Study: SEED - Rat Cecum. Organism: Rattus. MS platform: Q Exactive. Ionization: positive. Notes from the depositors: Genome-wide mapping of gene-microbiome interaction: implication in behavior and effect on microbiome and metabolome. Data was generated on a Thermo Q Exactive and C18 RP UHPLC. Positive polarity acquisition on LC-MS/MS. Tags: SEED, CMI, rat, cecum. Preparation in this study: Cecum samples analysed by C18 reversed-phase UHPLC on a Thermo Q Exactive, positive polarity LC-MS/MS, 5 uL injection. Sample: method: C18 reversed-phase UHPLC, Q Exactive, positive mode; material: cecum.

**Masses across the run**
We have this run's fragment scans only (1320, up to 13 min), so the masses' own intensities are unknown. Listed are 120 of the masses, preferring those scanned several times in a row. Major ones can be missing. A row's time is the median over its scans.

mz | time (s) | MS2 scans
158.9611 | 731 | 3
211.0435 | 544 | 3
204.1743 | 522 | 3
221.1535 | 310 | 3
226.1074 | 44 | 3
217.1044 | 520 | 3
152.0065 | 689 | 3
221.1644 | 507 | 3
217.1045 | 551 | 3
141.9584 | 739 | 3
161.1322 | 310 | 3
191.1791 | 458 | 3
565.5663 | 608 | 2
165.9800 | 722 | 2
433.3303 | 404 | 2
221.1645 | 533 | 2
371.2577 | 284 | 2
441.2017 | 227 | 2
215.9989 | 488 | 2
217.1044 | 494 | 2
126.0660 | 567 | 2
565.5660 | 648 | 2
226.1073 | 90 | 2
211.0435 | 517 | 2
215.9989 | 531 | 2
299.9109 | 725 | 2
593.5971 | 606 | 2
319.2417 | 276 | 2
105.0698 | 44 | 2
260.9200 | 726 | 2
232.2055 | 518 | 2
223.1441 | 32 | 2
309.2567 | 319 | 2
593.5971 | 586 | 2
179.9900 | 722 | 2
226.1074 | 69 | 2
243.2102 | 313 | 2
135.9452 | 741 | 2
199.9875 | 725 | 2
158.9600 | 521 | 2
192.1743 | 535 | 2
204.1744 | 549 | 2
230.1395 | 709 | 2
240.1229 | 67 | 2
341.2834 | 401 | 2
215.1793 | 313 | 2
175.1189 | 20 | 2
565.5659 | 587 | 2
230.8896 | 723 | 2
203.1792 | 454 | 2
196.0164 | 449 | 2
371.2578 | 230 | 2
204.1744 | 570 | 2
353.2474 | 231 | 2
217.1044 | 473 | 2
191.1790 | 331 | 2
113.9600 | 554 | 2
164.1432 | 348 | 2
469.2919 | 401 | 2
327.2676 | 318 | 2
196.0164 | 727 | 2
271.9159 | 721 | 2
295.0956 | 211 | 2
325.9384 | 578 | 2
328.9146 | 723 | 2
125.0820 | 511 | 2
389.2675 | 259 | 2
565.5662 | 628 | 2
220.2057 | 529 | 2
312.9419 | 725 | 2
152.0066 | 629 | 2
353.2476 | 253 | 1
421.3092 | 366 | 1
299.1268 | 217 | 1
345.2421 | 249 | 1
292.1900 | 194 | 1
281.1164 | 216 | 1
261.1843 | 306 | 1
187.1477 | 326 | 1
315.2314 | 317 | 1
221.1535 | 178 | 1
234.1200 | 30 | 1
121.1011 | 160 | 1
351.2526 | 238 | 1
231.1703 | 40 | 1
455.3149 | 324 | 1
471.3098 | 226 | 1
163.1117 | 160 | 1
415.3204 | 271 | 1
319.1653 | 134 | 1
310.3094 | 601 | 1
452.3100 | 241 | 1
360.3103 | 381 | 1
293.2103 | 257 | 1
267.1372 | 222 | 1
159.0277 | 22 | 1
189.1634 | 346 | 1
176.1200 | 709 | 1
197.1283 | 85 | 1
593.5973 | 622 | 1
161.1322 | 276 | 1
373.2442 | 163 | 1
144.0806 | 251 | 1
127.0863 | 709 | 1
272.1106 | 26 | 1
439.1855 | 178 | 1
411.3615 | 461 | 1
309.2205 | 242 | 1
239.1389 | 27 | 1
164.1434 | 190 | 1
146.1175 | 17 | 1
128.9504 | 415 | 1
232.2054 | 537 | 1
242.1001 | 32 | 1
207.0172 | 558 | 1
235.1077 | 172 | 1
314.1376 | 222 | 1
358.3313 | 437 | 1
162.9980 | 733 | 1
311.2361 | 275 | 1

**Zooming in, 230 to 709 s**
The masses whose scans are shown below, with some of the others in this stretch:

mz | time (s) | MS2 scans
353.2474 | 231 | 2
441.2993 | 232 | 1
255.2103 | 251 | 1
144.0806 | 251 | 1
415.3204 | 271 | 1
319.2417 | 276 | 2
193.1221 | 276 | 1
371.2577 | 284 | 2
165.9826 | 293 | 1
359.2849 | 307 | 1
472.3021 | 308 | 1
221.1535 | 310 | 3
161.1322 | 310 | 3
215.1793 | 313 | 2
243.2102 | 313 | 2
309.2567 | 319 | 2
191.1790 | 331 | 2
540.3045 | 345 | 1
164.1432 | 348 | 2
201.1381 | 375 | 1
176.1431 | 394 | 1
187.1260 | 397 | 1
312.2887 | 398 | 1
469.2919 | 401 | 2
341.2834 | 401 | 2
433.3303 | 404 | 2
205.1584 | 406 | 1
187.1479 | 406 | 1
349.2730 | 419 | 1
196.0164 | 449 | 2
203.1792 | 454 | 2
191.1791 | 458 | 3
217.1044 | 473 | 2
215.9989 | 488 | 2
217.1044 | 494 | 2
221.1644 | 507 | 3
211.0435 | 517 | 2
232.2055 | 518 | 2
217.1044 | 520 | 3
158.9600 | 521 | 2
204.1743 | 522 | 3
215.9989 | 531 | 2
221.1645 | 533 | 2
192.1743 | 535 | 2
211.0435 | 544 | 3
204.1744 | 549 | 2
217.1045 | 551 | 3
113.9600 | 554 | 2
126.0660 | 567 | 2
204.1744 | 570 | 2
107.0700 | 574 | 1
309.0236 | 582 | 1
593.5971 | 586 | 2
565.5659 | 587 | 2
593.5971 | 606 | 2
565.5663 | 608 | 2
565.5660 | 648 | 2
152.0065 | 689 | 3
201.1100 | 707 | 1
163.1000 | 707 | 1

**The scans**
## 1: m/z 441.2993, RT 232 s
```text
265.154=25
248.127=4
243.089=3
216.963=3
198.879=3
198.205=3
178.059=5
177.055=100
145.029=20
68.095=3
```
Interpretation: Ion formula C28H41O4+; adduct and structure open. A better scan would help confirm this.
Fragment ions:
- m/z 145.029 C9H5O2+
- m/z 177.055 C10H9O3+

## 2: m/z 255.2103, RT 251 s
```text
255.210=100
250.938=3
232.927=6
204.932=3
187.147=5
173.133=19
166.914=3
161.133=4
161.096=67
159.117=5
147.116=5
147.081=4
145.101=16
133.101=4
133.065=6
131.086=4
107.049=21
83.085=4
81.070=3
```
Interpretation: Ion formula C19H27+; adduct and structure open. A better scan would help confirm this.

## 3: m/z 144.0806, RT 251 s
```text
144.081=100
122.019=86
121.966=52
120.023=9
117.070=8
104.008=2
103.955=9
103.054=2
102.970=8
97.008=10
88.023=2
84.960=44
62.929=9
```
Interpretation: Reads as inorganic or metal-containing ion. A better scan would help confirm this.

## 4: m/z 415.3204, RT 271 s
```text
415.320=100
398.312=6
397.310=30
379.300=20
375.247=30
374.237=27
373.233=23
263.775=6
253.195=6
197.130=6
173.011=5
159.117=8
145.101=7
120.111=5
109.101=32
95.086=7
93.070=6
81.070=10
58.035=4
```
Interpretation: Ion formula C27H43O3+; adduct and structure open.
Fragment ions:
- m/z 81.070 C6H9+
- m/z 93.070 C7H9+
- m/z 95.086 C7H11+
- m/z 109.101 C8H13+
- m/z 145.101 C11H13+
- m/z 159.117 C12H15+
- m/z 253.195 C19H25+
- m/z 379.300 C27H39O+ (loss of 2 H2O)
- m/z 397.310 C27H41O2+ (loss of H2O)
- m/z 415.320 C27H43O3+ (precursor)

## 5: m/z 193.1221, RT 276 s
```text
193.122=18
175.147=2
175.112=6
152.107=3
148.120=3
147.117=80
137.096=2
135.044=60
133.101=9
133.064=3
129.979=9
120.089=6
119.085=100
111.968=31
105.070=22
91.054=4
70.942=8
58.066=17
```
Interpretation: Likely formula C12H16O2 ([M+H]+, ion C12H17O2+).
Fragment ions:
- m/z 91.054 C7H7+
- m/z 105.070 C8H9+ (loss of C4H8O2)
- m/z 119.085 C9H11+ (loss of C3H6O2)
- m/z 133.101 C10H13+ (loss of C2H4O2)
- m/z 135.044 C8H7O2+ (loss of C4H10)
- m/z 147.117 C11H15+ (loss of CH2O2)
- m/z 175.112 C12H15O+ (loss of H2O)
- m/z 193.122 C12H17O2+ (precursor)

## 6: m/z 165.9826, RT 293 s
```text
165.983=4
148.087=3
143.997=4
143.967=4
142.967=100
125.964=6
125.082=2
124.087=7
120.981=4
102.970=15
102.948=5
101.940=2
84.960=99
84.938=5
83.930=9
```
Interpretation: Reads as inorganic or metal-containing ion.

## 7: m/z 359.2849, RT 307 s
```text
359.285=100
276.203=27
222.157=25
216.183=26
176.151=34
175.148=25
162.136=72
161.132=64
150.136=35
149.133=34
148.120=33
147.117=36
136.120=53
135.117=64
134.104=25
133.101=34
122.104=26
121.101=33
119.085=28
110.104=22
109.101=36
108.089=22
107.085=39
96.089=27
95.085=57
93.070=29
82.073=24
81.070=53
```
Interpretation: By mass alone: 149.133 C11H17+, 147.117 C11H15+, 135.117 C10H15+, 133.101 C10H13+, 121.101 C9H13+, 119.085 C9H11+, 109.101 C8H13+, 107.085 C8H11+, 95.085 C7H11+, 93.070 C7H9+, 81.070 C6H9+. Formula: undetermined. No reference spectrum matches.

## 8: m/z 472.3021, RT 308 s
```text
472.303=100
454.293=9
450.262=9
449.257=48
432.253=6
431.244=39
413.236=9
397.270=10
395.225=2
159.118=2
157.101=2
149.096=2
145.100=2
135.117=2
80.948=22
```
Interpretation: Ion formula probably C26H43NNaO5+. This ion alone may not settle the call.

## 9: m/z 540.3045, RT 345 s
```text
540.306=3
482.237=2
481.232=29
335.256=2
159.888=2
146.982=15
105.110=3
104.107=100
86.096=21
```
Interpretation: Likely formula C26H48NO7P ([M+Na]+, ion C26H48NNaO7P+). Likely class: Glycerophospholipids.
Fragment ions:
- m/z 86.096 C5H12N+
- m/z 104.107 C5H14NO+
- m/z 146.982 C2H5NaO4P+
- m/z 481.232 C23H39NaO7P+ (loss of C3H9N)
- m/z 540.306 C26H48NNaO7P+ (precursor)

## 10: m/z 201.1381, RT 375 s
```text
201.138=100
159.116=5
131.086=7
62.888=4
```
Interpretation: [M+H]+ of C13H16N2, probably tetrahydrozoline, c1ccc2c(c1)CCCC2C1=NCCN1. Likely class: Tetralins.
Candidates for C13H16N2 [M+H]+, with the chance of each:
- tetrahydrozoline, c1ccc2c(c1)CCCC2C1=NCCN1 (86%)
- other (14%)
Fragment ions:
- m/z 131.086 C10H11+ (loss of C3H6N2)
- m/z 159.116 C12H15+ (loss of CH2N2)
- m/z 201.138 C13H17N2+ (precursor)

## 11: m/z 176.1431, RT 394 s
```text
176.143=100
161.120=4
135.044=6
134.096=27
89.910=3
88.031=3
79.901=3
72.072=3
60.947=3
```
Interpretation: Ion formula C12H18N+; adduct and structure open. A better scan would help confirm this.
Fragment ions:
- m/z 88.031 C7H4+•
- m/z 134.096 C9H12N+ (loss of C3H6)
- m/z 161.120 C11H15N+•
- m/z 176.143 C12H18N+ (precursor)

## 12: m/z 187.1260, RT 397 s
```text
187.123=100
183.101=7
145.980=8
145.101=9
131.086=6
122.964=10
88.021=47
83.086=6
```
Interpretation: By mass alone: 83.086 C6H11+. Formula candidates: C9H19N2S+, score 0.21. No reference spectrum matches.

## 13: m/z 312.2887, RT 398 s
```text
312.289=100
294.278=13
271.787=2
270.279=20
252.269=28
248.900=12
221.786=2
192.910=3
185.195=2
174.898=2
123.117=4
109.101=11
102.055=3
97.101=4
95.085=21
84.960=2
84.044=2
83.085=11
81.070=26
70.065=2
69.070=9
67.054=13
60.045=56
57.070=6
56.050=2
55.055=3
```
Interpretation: Tentatively the lipid Cer 19:0;O2 (C19H39NO3, [M+H-H2O]+).
Fragment ions:
- m/z 55.055 C4H7+
- m/z 56.050 C3H6N+
- m/z 57.070 C4H9+
- m/z 60.045 C2H6NO+
- m/z 67.054 C5H7+
- m/z 69.070 C5H9+
- m/z 70.065 C4H8N+
- m/z 81.070 C6H9+
- m/z 83.085 C6H11+
- m/z 95.085 C7H11+
- m/z 97.101 C7H13+
- m/z 102.055 C4H8NO2+
- m/z 109.101 C8H13+
- m/z 123.117 C9H15+
- m/z 252.269 C17H34N+ (loss of C2H4O2)
- m/z 270.279 C17H36NO+ (loss of C2H2O)
- m/z 294.278 C19H36NO+ (loss of H2O)
- m/z 312.289 C19H38NO2+ (precursor)

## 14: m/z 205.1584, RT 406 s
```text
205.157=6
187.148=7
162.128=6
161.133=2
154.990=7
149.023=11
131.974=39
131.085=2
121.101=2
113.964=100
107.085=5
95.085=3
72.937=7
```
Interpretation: Ion formula C14H21O+; adduct and structure open. Some main peaks are unassigned, so the spectrum may be mixed.

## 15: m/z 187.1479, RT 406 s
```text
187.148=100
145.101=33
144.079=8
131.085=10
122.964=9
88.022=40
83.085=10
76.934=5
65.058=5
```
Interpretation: Ion formula C14H19+; adduct and structure open. A better scan would help confirm this.

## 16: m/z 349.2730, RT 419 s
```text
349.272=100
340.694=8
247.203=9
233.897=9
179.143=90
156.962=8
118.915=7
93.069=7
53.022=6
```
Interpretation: Ion formula probably C22H37O3+.
Candidates for C22H36O3 [M+H]+, with the chance of each:
- 12,15-Epoxy-13,14-dimethyleicosa-10,12,14-trienoic acid, CCCCCc1oc(C=CCCCCCCCCC(=O)O)c(C)c1C (9%)
- C=CC(=O)CCC1(C)C(C)CCC(C)(C)C1(C)CCOC(=O)C(=C)C (4%)
- CCC1C2CC(C(=O)OC(C)(CC)C3CCC(=O)CC3)C(C2)C1CC (4%)
- other (83%)
Fragment ions:
- m/z 93.069 C7H9+
- m/z 179.143 C12H19O+
- m/z 349.272 C22H37O3+ (precursor)

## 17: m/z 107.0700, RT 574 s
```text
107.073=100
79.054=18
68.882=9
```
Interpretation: Ion formula probably C4H11O3+. A better scan would help confirm this.

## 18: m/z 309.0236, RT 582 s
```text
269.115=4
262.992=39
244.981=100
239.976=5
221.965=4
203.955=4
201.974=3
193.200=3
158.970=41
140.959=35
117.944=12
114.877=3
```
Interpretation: Reads as inorganic or metal-containing ion.

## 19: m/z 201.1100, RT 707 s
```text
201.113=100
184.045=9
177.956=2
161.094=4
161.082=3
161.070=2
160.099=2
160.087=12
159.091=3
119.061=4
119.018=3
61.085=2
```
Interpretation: By mass alone: 119.061 C7H7N2+. Formula: undetermined. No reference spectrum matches.

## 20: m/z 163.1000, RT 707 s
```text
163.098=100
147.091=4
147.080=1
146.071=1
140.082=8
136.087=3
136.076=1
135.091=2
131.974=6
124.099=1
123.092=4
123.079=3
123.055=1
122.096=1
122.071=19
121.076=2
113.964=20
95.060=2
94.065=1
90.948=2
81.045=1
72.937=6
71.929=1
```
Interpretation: By mass alone: 122.096 C8H12N+. Formula: undetermined. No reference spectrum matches.

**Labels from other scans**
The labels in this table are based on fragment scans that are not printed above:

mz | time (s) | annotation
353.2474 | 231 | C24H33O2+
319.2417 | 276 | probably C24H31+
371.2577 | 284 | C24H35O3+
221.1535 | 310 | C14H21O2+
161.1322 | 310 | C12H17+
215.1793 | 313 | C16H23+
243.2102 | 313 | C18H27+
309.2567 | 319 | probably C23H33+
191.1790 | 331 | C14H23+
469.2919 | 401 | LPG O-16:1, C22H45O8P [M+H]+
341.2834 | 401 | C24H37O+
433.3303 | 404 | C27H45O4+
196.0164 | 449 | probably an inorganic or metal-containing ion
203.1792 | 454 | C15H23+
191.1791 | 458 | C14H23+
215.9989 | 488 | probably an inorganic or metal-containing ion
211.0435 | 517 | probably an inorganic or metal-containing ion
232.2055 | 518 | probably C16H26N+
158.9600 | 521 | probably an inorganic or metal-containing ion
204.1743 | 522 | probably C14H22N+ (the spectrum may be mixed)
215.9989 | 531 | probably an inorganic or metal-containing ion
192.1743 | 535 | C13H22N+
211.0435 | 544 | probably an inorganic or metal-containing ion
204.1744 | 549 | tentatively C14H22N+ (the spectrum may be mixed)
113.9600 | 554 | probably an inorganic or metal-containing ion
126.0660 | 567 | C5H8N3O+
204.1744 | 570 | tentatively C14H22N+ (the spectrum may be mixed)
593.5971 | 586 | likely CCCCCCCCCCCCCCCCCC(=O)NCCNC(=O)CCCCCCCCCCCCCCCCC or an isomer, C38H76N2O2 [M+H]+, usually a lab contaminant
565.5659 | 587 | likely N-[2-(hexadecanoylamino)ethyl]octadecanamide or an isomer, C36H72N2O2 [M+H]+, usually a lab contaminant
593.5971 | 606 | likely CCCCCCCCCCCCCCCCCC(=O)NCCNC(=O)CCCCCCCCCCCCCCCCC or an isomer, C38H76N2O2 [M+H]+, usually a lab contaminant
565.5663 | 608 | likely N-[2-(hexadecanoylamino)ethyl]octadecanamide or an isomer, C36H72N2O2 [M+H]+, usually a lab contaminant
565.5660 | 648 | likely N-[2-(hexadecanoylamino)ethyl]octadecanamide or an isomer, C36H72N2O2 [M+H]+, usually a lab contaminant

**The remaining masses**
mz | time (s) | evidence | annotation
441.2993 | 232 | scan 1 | probably C28H41O4+
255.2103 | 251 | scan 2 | probably C19H27+
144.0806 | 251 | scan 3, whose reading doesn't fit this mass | unassigned
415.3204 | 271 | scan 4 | C27H43O3+
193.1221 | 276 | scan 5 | probably C12H16O2 [M+H]+
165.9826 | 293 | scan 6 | probably an inorganic or metal-containing ion
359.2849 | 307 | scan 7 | unassigned
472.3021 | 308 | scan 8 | tentatively C26H43NNaO5+
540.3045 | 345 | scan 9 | probably C26H48NO7P [M+Na]+
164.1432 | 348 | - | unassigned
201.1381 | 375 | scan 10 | likely tetrahydrozoline, C13H16N2 [M+H]+
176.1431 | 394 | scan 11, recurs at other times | probably C12H18N+ (perhaps background, or a peak's tail)
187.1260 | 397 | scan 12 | unassigned
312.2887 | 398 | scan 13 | tentatively Cer 19:0;O2, C19H39NO3 [M+H-H2O]+
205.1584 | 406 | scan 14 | probably C14H21O+ (the spectrum may be mixed)
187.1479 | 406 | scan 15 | probably C14H19+
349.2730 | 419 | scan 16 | tentatively C22H37O3+
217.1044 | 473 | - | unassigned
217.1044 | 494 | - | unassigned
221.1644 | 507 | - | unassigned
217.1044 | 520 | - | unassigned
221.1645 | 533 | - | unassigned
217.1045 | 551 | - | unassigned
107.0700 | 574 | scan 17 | tentatively C4H11O3+
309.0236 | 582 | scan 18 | probably an inorganic or metal-containing ion
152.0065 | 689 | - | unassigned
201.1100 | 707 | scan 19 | unassigned
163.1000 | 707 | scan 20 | unassigned